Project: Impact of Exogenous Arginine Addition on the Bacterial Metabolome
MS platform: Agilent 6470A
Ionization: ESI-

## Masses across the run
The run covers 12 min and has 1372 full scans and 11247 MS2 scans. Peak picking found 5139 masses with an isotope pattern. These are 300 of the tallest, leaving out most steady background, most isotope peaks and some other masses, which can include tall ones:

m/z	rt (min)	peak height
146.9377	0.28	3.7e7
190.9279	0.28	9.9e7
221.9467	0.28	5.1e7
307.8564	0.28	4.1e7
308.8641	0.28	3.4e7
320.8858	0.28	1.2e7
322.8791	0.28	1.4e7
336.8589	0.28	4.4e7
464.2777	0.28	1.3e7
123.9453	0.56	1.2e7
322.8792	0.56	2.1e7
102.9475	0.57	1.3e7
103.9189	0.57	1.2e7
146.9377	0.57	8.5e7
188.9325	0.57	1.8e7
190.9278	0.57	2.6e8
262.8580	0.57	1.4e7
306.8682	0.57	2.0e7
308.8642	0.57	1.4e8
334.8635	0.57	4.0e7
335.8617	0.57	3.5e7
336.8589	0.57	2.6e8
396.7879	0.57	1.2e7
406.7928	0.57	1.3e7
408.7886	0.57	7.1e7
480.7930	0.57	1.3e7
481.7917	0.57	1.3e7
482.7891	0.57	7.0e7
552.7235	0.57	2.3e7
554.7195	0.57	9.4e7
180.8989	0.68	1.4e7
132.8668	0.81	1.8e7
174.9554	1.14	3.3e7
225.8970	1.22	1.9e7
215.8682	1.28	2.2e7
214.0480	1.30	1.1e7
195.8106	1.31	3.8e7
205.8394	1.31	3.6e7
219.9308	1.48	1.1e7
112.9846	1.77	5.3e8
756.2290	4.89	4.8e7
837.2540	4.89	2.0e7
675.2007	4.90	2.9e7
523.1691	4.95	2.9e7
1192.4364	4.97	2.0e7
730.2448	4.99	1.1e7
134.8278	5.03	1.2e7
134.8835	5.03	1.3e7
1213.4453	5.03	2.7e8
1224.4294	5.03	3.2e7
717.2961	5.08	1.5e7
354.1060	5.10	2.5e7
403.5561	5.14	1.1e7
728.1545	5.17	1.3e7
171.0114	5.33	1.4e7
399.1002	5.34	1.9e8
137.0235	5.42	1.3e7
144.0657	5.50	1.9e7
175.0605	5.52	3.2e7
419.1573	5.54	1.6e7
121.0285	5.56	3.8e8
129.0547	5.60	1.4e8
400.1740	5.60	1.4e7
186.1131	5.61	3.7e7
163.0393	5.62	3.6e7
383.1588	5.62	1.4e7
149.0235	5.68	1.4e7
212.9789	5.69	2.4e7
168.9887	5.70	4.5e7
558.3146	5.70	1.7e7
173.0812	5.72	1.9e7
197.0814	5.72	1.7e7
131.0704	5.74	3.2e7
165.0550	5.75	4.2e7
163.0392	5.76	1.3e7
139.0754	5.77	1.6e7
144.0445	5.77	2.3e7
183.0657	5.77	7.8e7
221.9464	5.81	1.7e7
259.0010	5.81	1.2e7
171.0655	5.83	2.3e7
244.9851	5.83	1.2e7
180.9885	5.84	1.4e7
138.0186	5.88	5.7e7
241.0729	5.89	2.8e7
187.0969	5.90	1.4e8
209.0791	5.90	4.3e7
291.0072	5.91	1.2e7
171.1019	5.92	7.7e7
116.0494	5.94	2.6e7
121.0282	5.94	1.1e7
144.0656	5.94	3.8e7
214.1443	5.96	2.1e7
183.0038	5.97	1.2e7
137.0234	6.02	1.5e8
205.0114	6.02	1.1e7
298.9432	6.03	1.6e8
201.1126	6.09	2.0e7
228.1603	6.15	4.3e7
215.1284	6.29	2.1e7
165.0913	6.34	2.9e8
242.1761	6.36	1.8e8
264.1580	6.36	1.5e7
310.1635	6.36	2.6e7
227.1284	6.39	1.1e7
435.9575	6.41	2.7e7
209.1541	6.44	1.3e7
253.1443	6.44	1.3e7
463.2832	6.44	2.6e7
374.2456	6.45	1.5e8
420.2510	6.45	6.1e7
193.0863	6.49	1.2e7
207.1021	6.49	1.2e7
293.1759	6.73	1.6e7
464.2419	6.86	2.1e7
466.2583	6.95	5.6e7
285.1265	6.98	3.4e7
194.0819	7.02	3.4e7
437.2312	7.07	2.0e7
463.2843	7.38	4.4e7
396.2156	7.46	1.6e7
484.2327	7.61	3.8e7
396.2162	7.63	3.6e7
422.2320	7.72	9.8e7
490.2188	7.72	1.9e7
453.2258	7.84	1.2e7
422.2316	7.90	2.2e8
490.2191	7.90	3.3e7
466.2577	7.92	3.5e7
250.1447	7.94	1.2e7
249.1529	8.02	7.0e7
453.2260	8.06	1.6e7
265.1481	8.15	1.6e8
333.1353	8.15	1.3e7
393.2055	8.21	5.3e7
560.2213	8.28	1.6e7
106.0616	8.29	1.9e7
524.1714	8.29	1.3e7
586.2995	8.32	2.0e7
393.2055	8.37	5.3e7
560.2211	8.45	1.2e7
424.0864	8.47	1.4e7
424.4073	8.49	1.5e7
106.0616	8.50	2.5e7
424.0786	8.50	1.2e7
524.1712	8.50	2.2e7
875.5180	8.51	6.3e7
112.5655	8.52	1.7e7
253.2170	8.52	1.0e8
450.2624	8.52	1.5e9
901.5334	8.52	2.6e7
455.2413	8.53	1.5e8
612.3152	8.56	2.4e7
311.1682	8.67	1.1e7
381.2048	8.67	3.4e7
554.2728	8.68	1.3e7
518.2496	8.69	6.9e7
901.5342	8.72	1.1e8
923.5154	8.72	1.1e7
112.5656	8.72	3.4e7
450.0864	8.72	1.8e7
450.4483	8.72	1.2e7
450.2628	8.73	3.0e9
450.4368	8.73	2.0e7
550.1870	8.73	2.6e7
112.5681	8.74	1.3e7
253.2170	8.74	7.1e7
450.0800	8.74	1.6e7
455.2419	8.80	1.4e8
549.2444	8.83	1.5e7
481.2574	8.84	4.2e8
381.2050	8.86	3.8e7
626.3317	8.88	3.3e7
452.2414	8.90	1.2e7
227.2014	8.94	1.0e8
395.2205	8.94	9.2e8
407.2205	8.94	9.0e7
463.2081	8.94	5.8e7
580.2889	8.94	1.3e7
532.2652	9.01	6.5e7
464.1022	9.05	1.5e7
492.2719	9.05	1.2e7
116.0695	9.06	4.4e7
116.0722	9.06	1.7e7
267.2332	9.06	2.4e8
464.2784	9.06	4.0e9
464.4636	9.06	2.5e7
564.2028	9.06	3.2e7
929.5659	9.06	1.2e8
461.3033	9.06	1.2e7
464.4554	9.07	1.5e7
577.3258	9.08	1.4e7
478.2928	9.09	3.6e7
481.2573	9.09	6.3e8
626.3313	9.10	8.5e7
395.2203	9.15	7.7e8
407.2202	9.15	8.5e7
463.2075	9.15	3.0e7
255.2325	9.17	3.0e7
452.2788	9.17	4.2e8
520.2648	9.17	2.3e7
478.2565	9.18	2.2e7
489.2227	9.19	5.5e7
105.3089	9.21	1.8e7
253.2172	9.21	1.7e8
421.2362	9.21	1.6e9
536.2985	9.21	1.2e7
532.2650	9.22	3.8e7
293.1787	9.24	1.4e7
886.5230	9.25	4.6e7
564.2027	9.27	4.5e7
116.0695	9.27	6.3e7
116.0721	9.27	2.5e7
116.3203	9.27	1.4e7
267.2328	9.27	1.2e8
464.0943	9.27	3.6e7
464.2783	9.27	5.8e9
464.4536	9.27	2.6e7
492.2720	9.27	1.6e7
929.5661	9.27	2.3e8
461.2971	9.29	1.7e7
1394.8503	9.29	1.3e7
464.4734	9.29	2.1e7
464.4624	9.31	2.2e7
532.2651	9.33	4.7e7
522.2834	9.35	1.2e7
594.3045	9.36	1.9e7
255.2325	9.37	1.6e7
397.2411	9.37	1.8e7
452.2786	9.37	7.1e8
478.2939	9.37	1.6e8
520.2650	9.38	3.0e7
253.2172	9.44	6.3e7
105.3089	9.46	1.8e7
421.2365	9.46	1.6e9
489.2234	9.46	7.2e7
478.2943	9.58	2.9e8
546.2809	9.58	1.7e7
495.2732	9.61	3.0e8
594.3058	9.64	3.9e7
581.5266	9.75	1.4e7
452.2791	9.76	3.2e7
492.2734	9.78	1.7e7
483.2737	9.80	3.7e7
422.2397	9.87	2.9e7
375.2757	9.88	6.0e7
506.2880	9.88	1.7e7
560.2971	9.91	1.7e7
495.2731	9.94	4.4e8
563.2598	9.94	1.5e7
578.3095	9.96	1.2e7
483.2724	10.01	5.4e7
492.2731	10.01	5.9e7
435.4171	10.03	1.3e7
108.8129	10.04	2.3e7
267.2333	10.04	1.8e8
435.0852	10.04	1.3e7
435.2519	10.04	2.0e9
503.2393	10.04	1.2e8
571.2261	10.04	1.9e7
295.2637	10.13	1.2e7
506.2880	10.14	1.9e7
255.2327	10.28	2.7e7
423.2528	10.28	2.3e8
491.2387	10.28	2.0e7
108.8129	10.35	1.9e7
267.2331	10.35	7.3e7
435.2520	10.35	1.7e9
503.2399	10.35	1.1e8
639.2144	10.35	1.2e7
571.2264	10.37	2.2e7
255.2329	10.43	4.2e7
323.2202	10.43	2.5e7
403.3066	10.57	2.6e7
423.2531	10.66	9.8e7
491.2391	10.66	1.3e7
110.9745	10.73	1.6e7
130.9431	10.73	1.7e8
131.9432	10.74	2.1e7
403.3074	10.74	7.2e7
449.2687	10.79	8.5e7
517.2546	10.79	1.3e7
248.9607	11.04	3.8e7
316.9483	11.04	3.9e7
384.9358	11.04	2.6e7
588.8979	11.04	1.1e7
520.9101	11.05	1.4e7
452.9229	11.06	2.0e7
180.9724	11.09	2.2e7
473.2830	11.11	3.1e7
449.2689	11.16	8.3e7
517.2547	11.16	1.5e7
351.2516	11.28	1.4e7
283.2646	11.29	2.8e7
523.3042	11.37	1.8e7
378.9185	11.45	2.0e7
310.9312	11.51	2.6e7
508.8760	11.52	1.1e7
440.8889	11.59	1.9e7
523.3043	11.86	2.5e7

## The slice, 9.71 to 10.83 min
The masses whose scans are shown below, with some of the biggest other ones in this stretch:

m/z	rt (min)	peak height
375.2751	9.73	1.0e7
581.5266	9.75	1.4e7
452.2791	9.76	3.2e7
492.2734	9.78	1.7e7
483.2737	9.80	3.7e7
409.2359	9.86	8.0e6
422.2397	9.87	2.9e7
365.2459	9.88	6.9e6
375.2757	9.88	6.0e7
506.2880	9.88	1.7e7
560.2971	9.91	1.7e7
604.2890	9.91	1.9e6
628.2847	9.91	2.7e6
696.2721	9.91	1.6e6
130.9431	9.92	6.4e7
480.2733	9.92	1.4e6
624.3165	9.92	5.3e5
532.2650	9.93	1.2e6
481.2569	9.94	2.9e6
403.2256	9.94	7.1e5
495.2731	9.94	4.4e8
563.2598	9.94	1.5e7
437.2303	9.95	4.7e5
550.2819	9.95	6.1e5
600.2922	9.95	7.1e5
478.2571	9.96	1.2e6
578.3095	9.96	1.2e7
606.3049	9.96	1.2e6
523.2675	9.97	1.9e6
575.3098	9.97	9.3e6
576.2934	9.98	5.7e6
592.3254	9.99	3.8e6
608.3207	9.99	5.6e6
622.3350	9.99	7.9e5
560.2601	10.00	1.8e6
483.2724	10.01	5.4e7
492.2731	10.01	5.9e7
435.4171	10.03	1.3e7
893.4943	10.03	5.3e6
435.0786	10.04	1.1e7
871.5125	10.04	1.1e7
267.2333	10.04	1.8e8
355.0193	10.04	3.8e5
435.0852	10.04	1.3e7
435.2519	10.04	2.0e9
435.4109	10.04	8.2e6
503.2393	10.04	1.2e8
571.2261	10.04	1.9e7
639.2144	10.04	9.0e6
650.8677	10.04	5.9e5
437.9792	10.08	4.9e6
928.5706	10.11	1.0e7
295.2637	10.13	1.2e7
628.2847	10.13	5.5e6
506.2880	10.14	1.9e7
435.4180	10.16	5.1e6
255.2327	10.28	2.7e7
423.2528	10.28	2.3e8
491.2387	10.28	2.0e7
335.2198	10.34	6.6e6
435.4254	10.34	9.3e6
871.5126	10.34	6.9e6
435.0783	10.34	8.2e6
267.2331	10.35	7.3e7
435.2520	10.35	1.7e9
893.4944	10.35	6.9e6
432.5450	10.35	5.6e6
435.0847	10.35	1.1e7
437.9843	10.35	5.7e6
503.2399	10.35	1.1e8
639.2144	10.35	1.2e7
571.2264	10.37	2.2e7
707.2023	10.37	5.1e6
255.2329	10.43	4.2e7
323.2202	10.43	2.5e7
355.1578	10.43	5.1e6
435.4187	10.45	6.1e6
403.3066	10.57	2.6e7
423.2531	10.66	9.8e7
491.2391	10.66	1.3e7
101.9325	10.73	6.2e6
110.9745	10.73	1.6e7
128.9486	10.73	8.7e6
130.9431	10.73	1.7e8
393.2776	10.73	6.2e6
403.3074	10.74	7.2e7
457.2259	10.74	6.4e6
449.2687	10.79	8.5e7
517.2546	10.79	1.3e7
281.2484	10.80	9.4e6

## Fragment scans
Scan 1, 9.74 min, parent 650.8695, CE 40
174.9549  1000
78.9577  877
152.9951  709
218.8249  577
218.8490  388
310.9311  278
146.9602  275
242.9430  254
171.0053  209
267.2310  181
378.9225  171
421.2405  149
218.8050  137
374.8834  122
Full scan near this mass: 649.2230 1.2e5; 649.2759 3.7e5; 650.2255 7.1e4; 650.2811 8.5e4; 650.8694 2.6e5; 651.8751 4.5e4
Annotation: Likely inorganic or metal-containing ion. Estimated probability 0.80.

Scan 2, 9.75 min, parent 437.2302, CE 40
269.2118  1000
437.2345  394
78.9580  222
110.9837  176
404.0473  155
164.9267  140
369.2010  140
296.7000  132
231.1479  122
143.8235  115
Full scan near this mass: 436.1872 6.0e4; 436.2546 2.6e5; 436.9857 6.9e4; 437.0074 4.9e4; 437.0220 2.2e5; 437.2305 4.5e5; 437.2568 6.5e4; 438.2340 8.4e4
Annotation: Ion formula probably C20H38O8P-. A better scan would help confirm this. Estimated probability 0.70.
Fragment ions:
  78.9580 = O3P-
  110.9837 = CH4O4P-
  269.2118 = C16H29O3-
  369.2010 = C16H34O7P- (loss of C4H4O)

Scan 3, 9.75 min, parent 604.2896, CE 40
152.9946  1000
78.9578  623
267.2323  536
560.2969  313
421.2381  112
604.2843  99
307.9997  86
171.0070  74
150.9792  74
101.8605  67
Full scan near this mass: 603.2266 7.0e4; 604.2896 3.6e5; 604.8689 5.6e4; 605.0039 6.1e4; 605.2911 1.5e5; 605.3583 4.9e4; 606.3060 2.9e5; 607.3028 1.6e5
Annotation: Ion formula probably C28H47NO11P-. Estimated probability 0.74.
Fragment ions:
  78.9578 = O3P-
  150.9792 = C3H4O5P-
  152.9946 = C3H6O5P-
  267.2323 = C17H31O2-
  421.2381 = C27H33O4-
  560.2969 = C27H47NO9P- (loss of CO2)
  604.2843 = precursor

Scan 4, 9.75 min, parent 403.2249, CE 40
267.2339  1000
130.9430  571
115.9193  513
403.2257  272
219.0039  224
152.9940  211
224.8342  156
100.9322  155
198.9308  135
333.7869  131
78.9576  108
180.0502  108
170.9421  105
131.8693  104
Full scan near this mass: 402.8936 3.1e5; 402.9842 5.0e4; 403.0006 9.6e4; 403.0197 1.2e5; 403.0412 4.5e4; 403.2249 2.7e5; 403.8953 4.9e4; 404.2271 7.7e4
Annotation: Ion formula probably C20H36O6P-. Much of the strong signal is not assigned to this ion. The spectrum may be mixed.

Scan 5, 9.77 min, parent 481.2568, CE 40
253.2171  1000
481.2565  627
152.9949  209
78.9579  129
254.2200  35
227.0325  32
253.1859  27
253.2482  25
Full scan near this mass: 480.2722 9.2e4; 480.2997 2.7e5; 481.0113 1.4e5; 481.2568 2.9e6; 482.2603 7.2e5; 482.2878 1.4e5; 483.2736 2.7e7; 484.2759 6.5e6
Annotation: lysophosphatidylglycerol; LPG 16:1; C22H43O9P; [M-H]-.
Fragment ions:
  78.9579 = O3P-
  152.9949 = C3H6O5P-
  253.2171 = C16H29O2-
  481.2565 = precursor

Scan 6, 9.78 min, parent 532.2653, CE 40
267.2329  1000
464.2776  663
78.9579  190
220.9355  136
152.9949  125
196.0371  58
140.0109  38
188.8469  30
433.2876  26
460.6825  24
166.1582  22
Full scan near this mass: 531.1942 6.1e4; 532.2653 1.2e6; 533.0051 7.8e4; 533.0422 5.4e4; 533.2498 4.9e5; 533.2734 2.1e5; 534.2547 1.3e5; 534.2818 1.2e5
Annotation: Ion formula probably C25H43NO9P-. This ion alone may not settle the call. Estimated probability 0.70.
Fragment ions:
  78.9579 = O3P-
  152.9949 = C3H6O5P-
  196.0371 = C5H11NO5P-
  220.9355 = C4NO8P-•

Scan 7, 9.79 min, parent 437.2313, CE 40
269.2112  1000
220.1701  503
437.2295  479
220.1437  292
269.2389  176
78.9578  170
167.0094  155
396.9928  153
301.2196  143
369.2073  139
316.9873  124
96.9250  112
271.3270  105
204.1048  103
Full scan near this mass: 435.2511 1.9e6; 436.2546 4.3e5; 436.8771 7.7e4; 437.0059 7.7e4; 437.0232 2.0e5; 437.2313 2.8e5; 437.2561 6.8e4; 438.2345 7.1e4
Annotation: Ion formula probably C20H38O8P-. A better scan would help confirm this. The spectrum may be mixed.

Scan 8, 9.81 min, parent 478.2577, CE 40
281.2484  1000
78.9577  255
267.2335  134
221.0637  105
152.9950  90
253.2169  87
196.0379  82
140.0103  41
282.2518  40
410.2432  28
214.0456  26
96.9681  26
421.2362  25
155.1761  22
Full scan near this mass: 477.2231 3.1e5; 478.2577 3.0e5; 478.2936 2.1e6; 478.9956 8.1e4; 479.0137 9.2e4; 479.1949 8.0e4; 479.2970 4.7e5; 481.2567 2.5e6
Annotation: Likely formula C22H42NO8P ([M-H]-, ion C22H41NO8P-). Estimated probability 0.79. Class: Glycerophospholipids. The spectrum may be mixed.
Fragment ions:
  78.9577 = O3P-
  140.0103 = C2H7NO4P-
  152.9950 = C3H6O5P-
  196.0379 = C5H11NO5P-
  253.2169 = C16H29O2-
  281.2484 = C18H33O2-

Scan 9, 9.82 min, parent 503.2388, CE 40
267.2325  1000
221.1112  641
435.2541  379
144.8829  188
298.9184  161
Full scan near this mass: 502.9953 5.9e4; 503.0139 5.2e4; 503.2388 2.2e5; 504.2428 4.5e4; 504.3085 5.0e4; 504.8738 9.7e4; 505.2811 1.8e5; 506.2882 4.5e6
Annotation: Ion formula probably C22H41NaO9P-. This ion alone may not settle the call.

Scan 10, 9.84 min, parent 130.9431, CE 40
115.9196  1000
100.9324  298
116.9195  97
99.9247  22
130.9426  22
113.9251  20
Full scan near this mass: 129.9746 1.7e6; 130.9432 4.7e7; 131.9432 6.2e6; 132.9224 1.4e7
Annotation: Likely inorganic or metal-containing ion. Estimated probability 0.80.

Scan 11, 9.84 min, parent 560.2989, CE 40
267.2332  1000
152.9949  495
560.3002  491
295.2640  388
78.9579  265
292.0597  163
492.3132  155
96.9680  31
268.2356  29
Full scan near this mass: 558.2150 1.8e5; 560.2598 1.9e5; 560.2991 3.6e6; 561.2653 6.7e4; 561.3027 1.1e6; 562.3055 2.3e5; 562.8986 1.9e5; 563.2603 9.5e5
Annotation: Likely formula C27H48NO9P ([M-H]-, ion C27H47NO9P-).

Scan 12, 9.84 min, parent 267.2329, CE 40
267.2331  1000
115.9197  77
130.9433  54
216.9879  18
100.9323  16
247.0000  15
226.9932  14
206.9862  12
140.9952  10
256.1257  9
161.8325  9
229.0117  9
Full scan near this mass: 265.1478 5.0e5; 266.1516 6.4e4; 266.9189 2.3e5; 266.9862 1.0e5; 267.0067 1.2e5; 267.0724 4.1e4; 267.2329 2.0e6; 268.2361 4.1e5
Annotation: Ion formula C17H31O2-; adduct and structure open. Possibly formed in the source.

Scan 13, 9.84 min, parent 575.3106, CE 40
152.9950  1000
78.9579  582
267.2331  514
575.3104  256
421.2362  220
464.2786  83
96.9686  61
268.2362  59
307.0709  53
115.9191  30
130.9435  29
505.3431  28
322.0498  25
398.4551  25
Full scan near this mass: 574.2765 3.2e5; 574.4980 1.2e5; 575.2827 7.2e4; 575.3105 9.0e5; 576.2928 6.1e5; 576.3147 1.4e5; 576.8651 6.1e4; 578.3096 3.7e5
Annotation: Ion formula probably C27H48N2O9P-. Estimated probability 0.75.
Fragment ions:
  78.9579 = O3P-
  96.9686 = H2O4P-
  152.9950 = C3H6O5P-
  421.2362 = C23H36NO4P-•
  575.3104 = precursor

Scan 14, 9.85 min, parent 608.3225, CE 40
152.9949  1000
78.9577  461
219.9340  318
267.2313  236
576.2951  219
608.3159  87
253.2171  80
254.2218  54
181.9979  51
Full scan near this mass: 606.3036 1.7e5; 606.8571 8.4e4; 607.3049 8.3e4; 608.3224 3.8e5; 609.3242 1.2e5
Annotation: Ion formula probably C28H51NO11P-. Estimated probability 0.74.
Fragment ions:
  78.9577 = O3P-
  152.9949 = C3H6O5P-
  253.2171 = C16H29O2-
  267.2313 = C17H31O2-
  608.3159 = precursor

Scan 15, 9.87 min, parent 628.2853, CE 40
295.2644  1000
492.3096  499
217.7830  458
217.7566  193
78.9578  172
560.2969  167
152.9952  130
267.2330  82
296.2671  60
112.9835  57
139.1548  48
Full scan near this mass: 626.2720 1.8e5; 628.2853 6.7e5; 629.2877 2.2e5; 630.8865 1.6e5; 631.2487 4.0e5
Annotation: Comes out with scan 11, and together they fit one molecule, C27H48NO9P, as [M-H]- there and [M-H+HCOONa]- here. That would make the ion C28H48NNaO11P-.

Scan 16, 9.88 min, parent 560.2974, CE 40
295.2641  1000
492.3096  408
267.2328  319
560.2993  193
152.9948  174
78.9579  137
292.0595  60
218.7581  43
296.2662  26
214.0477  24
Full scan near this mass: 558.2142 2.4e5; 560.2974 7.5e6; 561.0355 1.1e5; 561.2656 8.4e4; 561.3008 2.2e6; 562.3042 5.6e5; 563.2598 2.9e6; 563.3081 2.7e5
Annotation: Ion formula C27H47NO9P-; adduct and structure open. A better scan would help confirm this. Estimated probability 0.92.
Fragment ions:
  78.9579 = O3P-
  152.9948 = C3H6O5P-
  267.2328 = C17H31O2-
  295.2641 = C19H35O2-
  560.2993 = precursor

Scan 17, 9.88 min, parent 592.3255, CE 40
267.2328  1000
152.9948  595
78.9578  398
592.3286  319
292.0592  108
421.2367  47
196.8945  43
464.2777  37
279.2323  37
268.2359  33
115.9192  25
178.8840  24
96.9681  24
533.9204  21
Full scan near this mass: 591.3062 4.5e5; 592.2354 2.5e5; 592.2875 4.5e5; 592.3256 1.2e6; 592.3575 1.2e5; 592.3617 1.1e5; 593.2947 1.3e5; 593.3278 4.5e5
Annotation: Likely formula C28H52NO10P ([M-H]-, ion C28H51NO10P-). Estimated probability 0.88. Class: Glycerophospholipids.
Fragment ions:
  78.9578 = O3P-
  152.9948 = C3H6O5P-
  267.2328 = C17H31O2-
  592.3286 = precursor
Candidates for C28H52NO10P [M-H]-, with the chance of each:
  CCCCCCCC=CCCCCCCCC(=O)OCC(O)COP(=O)(O)OCC(NC(=O)CCCC)C(=O)O: 0.28
  CCCCCCCC=CCCCCCCCC(=O)NC(COP(=O)(O)OCC(O)COC(=O)CCCC)C(=O)O: 0.07
  CCCCCCCCC=CCCCCCCCC(=O)OCC(O)COP(=O)(O)OCC(NC(=O)CCC)C(=O)O: 0.05
  CCCCCCC=CCCCCCCCC(=O)OCC(O)COP(=O)(O)OCC(NC(=O)CCCCC)C(=O)O: 0.03
  not listed: 0.57

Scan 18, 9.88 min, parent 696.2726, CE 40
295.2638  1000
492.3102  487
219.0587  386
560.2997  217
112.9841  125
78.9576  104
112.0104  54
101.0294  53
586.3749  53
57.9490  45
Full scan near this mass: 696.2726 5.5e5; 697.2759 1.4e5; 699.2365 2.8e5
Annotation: Tentative formulas, best first: C40H43FN3O3S2-, score 0.25. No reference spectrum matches.

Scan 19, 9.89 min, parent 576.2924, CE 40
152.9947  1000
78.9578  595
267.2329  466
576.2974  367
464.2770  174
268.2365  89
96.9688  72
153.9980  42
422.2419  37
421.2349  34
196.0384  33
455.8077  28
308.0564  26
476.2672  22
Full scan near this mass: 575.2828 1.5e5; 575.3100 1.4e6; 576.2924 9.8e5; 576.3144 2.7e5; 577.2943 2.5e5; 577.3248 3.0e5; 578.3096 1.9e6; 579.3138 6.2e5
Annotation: Ion formula probably C27H47NO10P-. Estimated probability 0.64. Class: Glycerophospholipids.
Fragment ions:
  78.9578 = O3P-
  96.9688 = H2O4P-
  152.9947 = C3H6O5P-
  464.2770 = C22H43NO7P-
  576.2974 = precursor

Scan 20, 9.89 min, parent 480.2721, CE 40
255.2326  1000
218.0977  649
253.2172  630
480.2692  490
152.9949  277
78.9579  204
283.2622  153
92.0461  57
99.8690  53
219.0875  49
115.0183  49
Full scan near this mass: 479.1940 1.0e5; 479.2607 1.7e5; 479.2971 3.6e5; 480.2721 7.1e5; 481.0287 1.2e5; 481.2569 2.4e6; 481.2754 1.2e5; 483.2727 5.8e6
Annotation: Ion formula probably C22H43NO8P-. Estimated probability 0.65.
Fragment ions:
  78.9579 = O3P-
  152.9949 = C3H6O5P-
  253.2172 = C16H29O2-
  255.2326 = C16H31O2-
  283.2622 = C18H35O2-
  480.2692 = precursor
Candidates for C22H44NO8P [M-H]-, with the chance of each:
  CCCCCCCCCC(=O)NCCOP(=O)(O)OCC(O)COC(=O)CCCCCC: 0.04
  CCCCCCCCCCC(=O)NCCOP(=O)(O)OCC(O)COC(=O)CCCCC: 0.04
  CCCCCCCCCCCCCCCC(=O)OC1CNC(COP(=O)(O)O)C(O)C1O (in silico): 0.03
  not listed: 0.89

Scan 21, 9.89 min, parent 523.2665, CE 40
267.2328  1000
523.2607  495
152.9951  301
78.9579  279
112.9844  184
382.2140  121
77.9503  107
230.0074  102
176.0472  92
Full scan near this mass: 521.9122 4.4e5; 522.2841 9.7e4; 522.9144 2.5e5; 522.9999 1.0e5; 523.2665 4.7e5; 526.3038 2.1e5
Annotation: Ion formula probably C24H44O10P-.
Fragment ions:
  78.9579 = O3P-
  152.9951 = C3H6O5P-
  267.2328 = C17H31O2-
  523.2607 = precursor

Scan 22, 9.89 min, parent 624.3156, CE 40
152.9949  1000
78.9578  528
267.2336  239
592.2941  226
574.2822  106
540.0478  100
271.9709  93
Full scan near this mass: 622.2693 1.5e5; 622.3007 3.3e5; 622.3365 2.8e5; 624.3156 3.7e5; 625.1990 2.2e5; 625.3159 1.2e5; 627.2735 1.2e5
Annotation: Ion formula probably C28H51NO12P-. Estimated probability 0.78.
Fragment ions:
  78.9578 = O3P-
  152.9949 = C3H6O5P-

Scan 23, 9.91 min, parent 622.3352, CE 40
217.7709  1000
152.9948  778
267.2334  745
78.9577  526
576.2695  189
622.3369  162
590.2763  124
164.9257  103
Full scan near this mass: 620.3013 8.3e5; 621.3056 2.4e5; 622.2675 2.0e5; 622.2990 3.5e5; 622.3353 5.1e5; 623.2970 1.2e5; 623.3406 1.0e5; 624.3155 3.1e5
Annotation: Ion formula C29H53NO11P-; adduct and structure open. A better scan would help confirm this. The spectrum may be mixed.

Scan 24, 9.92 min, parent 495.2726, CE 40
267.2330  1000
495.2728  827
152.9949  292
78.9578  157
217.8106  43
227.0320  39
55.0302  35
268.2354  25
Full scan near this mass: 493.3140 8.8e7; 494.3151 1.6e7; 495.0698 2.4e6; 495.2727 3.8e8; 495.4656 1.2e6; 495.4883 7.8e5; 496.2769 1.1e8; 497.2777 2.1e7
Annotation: Lipid: LPG 17:1 (C23H45O9P, [M-H]-).
Fragment ions:
  78.9578 = O3P-
  152.9949 = C3H6O5P-
  495.2728 = precursor

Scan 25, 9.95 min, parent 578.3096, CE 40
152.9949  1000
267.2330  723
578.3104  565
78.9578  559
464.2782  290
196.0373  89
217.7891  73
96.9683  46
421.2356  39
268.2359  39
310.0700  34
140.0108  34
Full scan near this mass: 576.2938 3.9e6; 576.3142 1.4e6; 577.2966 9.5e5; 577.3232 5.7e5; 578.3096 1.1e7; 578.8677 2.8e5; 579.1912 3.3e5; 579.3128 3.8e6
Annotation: Appears at about the same time as scan 22, and together they fit one molecule, C27H50NO10P, as [M+HCOO]- there and [M-H]- here. Lipid PS 21:1 (C27H50NO10P, [M-H]-); chains and positions are not fixed. Estimated probability 0.95.
Fragment ions:
  78.9578 = O3P-
  96.9683 = H2O4P-
  152.9949 = C3H6O5P-
  196.0373 = C5H11NO5P-
  578.3104 = precursor

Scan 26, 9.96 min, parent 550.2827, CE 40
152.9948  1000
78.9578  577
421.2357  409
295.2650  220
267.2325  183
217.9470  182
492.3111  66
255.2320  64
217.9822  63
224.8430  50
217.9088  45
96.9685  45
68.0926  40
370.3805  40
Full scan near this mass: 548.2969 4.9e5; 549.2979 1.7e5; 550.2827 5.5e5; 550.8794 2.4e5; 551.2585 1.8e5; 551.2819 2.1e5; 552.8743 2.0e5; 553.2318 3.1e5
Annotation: Tentatively CCCCCCCC=CCCCCCCCC(=O)OCC(O)COP(=O)(O)OCC(NC(C)=O)C(=O)O or a related isomer (C25H46NO10P, [M-H]-). Estimated probability 0.52.
Fragment ions:
  78.9578 = O3P-
  96.9685 = H2O4P-
  152.9948 = C3H6O5P-
  255.2320 = C16H31O2-
  267.2325 = C17H31O2-
Candidates for C25H46NO10P [M-H]-, with the chance of each:
  CCCCCCCC=CCCCCCCCC(=O)OCC(O)COP(=O)(O)OCC(NC(C)=O)C(=O)O: 0.39
  not listed: 0.61

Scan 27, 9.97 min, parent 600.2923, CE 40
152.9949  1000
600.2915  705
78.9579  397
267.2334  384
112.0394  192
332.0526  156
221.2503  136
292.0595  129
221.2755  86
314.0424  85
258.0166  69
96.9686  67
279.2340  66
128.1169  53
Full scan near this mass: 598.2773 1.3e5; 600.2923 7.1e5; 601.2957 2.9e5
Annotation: Comes out with scan 25, and together they fit one molecule, C27H50NO10P, as [M-H]- there and [M+Na-2H]- here. Likely the lipid PS 21:1 (C27H50NO10P, [M+Na-2H]-). This ion alone may not settle the call. Estimated probability 0.88.
Fragment ions:
  78.9579 = O3P-
  96.9686 = H2O4P-
  112.0394 = C5H6NO2-
  332.0526 = C12H15NO8P-
  600.2915 = precursor

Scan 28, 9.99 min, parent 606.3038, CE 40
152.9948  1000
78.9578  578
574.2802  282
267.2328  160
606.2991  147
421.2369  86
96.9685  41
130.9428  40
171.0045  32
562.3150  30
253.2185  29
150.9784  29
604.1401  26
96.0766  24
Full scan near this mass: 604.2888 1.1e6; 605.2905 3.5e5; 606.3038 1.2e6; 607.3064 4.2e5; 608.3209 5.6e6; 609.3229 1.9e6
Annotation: Ion formula C28H49NO11P-; adduct and structure open. Estimated probability 0.98. Class: Glycerophospholipids.
Fragment ions:
  78.9578 = O3P-
  96.9685 = H2O4P-
  152.9948 = C3H6O5P-
  267.2328 = C17H31O2-
  421.2369 = C27H33O4-
  606.2991 = precursor

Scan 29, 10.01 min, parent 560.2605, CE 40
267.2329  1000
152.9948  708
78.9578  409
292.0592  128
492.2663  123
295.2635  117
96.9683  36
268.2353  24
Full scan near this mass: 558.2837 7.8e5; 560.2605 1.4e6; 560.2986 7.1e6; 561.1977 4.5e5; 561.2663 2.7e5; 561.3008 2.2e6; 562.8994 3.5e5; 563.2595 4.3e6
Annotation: Likely formula C23H44NO8P ([M-H+HCOONa]-, ion C24H44NNaO10P-). Estimated probability 0.84. Class: Glycerophospholipids. This ion alone may not settle the call. The spectrum may be mixed.
Fragment ions:
  78.9578 = O3P-
  295.2635 = C19H35O2-

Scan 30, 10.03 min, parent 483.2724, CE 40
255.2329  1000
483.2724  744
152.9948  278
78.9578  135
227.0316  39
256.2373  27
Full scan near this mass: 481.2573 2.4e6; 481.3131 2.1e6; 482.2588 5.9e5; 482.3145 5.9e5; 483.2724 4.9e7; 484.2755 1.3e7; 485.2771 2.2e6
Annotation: LPG 16:0, C22H45O9P, [M-H]-; lysophosphatidylglycerol by its class-specific fragments.
Fragment ions:
  78.9578 = O3P-
  152.9948 = C3H6O5P-
  255.2329 = C16H31O2-
  483.2724 = precursor

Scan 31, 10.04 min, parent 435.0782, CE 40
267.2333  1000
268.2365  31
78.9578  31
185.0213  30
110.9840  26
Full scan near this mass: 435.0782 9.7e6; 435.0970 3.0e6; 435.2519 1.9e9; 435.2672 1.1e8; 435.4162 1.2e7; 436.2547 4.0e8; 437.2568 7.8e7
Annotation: Likely multiply charged ion. This ion alone may not settle the call. Estimated probability 0.90. The spectrum may be mixed.

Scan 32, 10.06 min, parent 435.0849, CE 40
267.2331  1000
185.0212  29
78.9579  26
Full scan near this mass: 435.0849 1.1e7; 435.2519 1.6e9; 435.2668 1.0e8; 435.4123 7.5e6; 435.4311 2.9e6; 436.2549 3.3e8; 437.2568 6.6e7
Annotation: Likely multiply charged ion. This ion alone may not settle the call. Estimated probability 0.90. The spectrum may be mixed.

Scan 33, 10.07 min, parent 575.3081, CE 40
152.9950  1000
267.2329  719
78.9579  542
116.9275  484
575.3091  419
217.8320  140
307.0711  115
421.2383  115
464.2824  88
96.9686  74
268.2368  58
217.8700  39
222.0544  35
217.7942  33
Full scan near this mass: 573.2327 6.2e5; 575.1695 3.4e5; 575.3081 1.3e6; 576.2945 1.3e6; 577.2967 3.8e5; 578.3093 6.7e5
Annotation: Ion formula probably C27H48N2O9P-. Estimated probability 0.75.
Fragment ions:
  78.9579 = O3P-
  96.9686 = H2O4P-
  152.9950 = C3H6O5P-
  421.2383 = C23H36NO4P-•
  575.3091 = precursor

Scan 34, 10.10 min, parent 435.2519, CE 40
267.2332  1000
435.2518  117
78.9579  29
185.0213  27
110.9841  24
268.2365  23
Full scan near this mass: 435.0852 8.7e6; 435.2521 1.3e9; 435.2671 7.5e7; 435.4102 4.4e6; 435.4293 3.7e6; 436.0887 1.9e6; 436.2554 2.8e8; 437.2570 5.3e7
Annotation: Ion formula probably C21H40O7P-. This ion alone may not settle the call.

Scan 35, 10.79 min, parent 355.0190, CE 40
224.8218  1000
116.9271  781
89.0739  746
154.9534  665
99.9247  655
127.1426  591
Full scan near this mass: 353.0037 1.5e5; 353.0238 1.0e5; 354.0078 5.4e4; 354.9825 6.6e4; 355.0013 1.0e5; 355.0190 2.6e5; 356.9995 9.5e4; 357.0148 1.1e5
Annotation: Likely inorganic or metal-containing ion. Estimated probability 0.65.

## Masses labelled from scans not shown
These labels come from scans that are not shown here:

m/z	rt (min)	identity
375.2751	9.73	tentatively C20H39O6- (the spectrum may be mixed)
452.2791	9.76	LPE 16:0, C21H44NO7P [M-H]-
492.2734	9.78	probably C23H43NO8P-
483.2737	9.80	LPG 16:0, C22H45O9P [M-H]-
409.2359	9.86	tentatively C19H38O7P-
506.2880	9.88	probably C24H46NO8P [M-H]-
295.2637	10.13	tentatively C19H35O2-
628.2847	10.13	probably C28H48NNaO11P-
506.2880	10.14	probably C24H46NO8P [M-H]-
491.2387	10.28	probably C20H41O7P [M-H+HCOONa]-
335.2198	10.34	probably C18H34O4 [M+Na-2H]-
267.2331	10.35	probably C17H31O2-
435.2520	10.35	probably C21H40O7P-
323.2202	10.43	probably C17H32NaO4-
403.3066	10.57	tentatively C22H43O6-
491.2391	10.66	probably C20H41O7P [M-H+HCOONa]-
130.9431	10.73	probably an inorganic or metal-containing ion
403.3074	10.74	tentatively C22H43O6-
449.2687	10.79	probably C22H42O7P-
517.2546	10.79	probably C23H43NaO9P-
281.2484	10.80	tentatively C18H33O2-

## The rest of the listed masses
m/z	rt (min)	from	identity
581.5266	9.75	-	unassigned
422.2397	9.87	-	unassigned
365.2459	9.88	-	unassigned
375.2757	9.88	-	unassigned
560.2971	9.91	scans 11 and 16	probably C27H48NO9P [M-H]-
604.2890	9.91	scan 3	tentatively C28H47NO11P-
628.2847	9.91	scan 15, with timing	probably [M-H+HCOONa]- of the molecule that gives 560.2971 (C27H48NO9P)
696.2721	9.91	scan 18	unassigned
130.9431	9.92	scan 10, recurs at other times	probably an inorganic or metal-containing ion (perhaps background, or a peak's tail)
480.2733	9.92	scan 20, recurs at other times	tentatively C22H43NO8P- (perhaps background, or a peak's tail)
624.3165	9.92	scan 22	tentatively C28H51NO12P-
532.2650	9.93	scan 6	tentatively C25H43NO9P-
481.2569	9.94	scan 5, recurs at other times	LPG 16:1, C22H43O9P [M-H]- (perhaps background, or a peak's tail)
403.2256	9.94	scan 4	tentatively C20H36O6P- (the spectrum may be mixed)
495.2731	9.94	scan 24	LPG 17:1, C23H45O9P [M-H]-
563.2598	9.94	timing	probably [M-H+HCOONa]- of the molecule that gives 495.2731 (LPG 17:1)
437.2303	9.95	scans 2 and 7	tentatively C20H38O8P-
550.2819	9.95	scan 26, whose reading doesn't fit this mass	unassigned
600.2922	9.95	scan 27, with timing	probably [M+Na-2H]- of the molecule that gives 578.3095 (PS 21:1)
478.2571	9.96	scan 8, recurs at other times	probably C22H42NO8P [M-H]- (the spectrum may be mixed) (perhaps background, or a peak's tail)
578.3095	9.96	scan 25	PS 21:1, C27H50NO10P [M-H]-
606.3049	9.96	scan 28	C28H49NO11P-
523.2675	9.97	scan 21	tentatively C24H44O10P-
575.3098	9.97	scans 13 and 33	tentatively C27H48N2O9P-
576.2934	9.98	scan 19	tentatively C27H47NO10P-
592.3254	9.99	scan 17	probably C28H52NO10P [M-H]-
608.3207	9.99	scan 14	tentatively C28H51NO11P-
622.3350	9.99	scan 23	probably C29H53NO11P- (the spectrum may be mixed)
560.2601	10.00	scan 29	probably C23H44NO8P [M-H+HCOONa]- (the spectrum may be mixed)
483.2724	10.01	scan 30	LPG 16:0, C22H45O9P [M-H]-
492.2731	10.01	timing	probably [M-H]- of the molecule that gives 560.2601 (C23H44NO8P)
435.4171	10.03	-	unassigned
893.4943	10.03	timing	probably [2M+Na-2H]- of the molecule that gives 435.2519 (tentatively C21H41O7P)
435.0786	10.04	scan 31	probably a multiply charged ion
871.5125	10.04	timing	probably [2M-H]- of the molecule that gives 435.2519 (tentatively C21H41O7P)
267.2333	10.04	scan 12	probably C17H31O2-
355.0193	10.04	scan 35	probably an inorganic or metal-containing ion
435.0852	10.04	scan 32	probably a multiply charged ion
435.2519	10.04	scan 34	tentatively C21H40O7P-, which with 503.2393, 871.5125 and 893.4943 fits [M-H]- of C21H41O7P
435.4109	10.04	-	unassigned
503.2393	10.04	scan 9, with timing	probably [M-H+HCOONa]- of the molecule that gives 435.2519 (tentatively C21H41O7P)
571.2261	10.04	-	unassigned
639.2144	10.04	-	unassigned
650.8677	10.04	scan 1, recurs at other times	probably an inorganic or metal-containing ion (perhaps background, or a peak's tail)
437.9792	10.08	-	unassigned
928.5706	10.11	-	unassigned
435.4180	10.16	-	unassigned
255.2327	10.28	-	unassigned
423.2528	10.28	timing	probably [M-H]- of the molecule that gives 491.2387 (C20H41O7P)
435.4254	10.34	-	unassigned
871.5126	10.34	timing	probably [2M-H]- of the molecule that gives 435.2520 (C21H41O7P)
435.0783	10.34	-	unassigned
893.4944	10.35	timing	probably [2M+Na-2H]- of the molecule that gives 435.2520 (C21H41O7P)
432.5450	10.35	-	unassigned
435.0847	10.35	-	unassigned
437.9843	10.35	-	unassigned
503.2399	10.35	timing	probably [M-H+HCOONa]- of the molecule that gives 435.2520 (C21H41O7P)
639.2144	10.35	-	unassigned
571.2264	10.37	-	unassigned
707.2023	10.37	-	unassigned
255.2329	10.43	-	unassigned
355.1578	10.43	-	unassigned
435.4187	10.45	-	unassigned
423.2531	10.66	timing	probably [M-H]- of the molecule that gives 491.2391 (C20H41O7P)
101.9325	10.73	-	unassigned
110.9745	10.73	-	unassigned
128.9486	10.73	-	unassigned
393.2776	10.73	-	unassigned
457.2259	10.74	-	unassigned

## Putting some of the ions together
- At 9.91 min, 2 masses probably come from one molecule, C27H48NO9P: 560.2971 [M-H]- and 628.2847 [M-H+HCOONa]-.
- At 9.94 min, 2 masses probably come from one molecule, LPG 17:1 (C23H45O9P): 495.2731 [M-H]- and 563.2598 [M-H+HCOONa]-.
- At 9.96 min, 2 masses probably come from one molecule, PS 21:1 (C27H50NO10P): 578.3095 [M-H]- and 600.2922 [M+Na-2H]-.
- At 10.00 min, 2 masses probably come from one molecule, C23H44NO8P: 560.2601 [M-H+HCOONa]- and 492.2731 [M-H]-.
- At 10.04 min, 4 masses probably come from one molecule, C21H41O7P: 435.2519 [M-H]-, 503.2393 [M-H+HCOONa]-, 871.5125 [2M-H]- and 893.4943 [2M+Na-2H]-.
- At 10.28 min, 2 masses probably come from one molecule, C20H41O7P: 491.2387 [M-H+HCOONa]- and 423.2528 [M-H]-.
- At 10.35 min, 4 masses probably come from one molecule, C21H41O7P: 435.2520 [M-H]-, 503.2399 [M-H+HCOONa]-, 871.5126 [2M-H]- and 893.4944 [2M+Na-2H]-.
- At 10.66 min, 2 masses probably come from one molecule, C20H41O7P: 491.2391 [M-H+HCOONa]- and 423.2531 [M-H]-.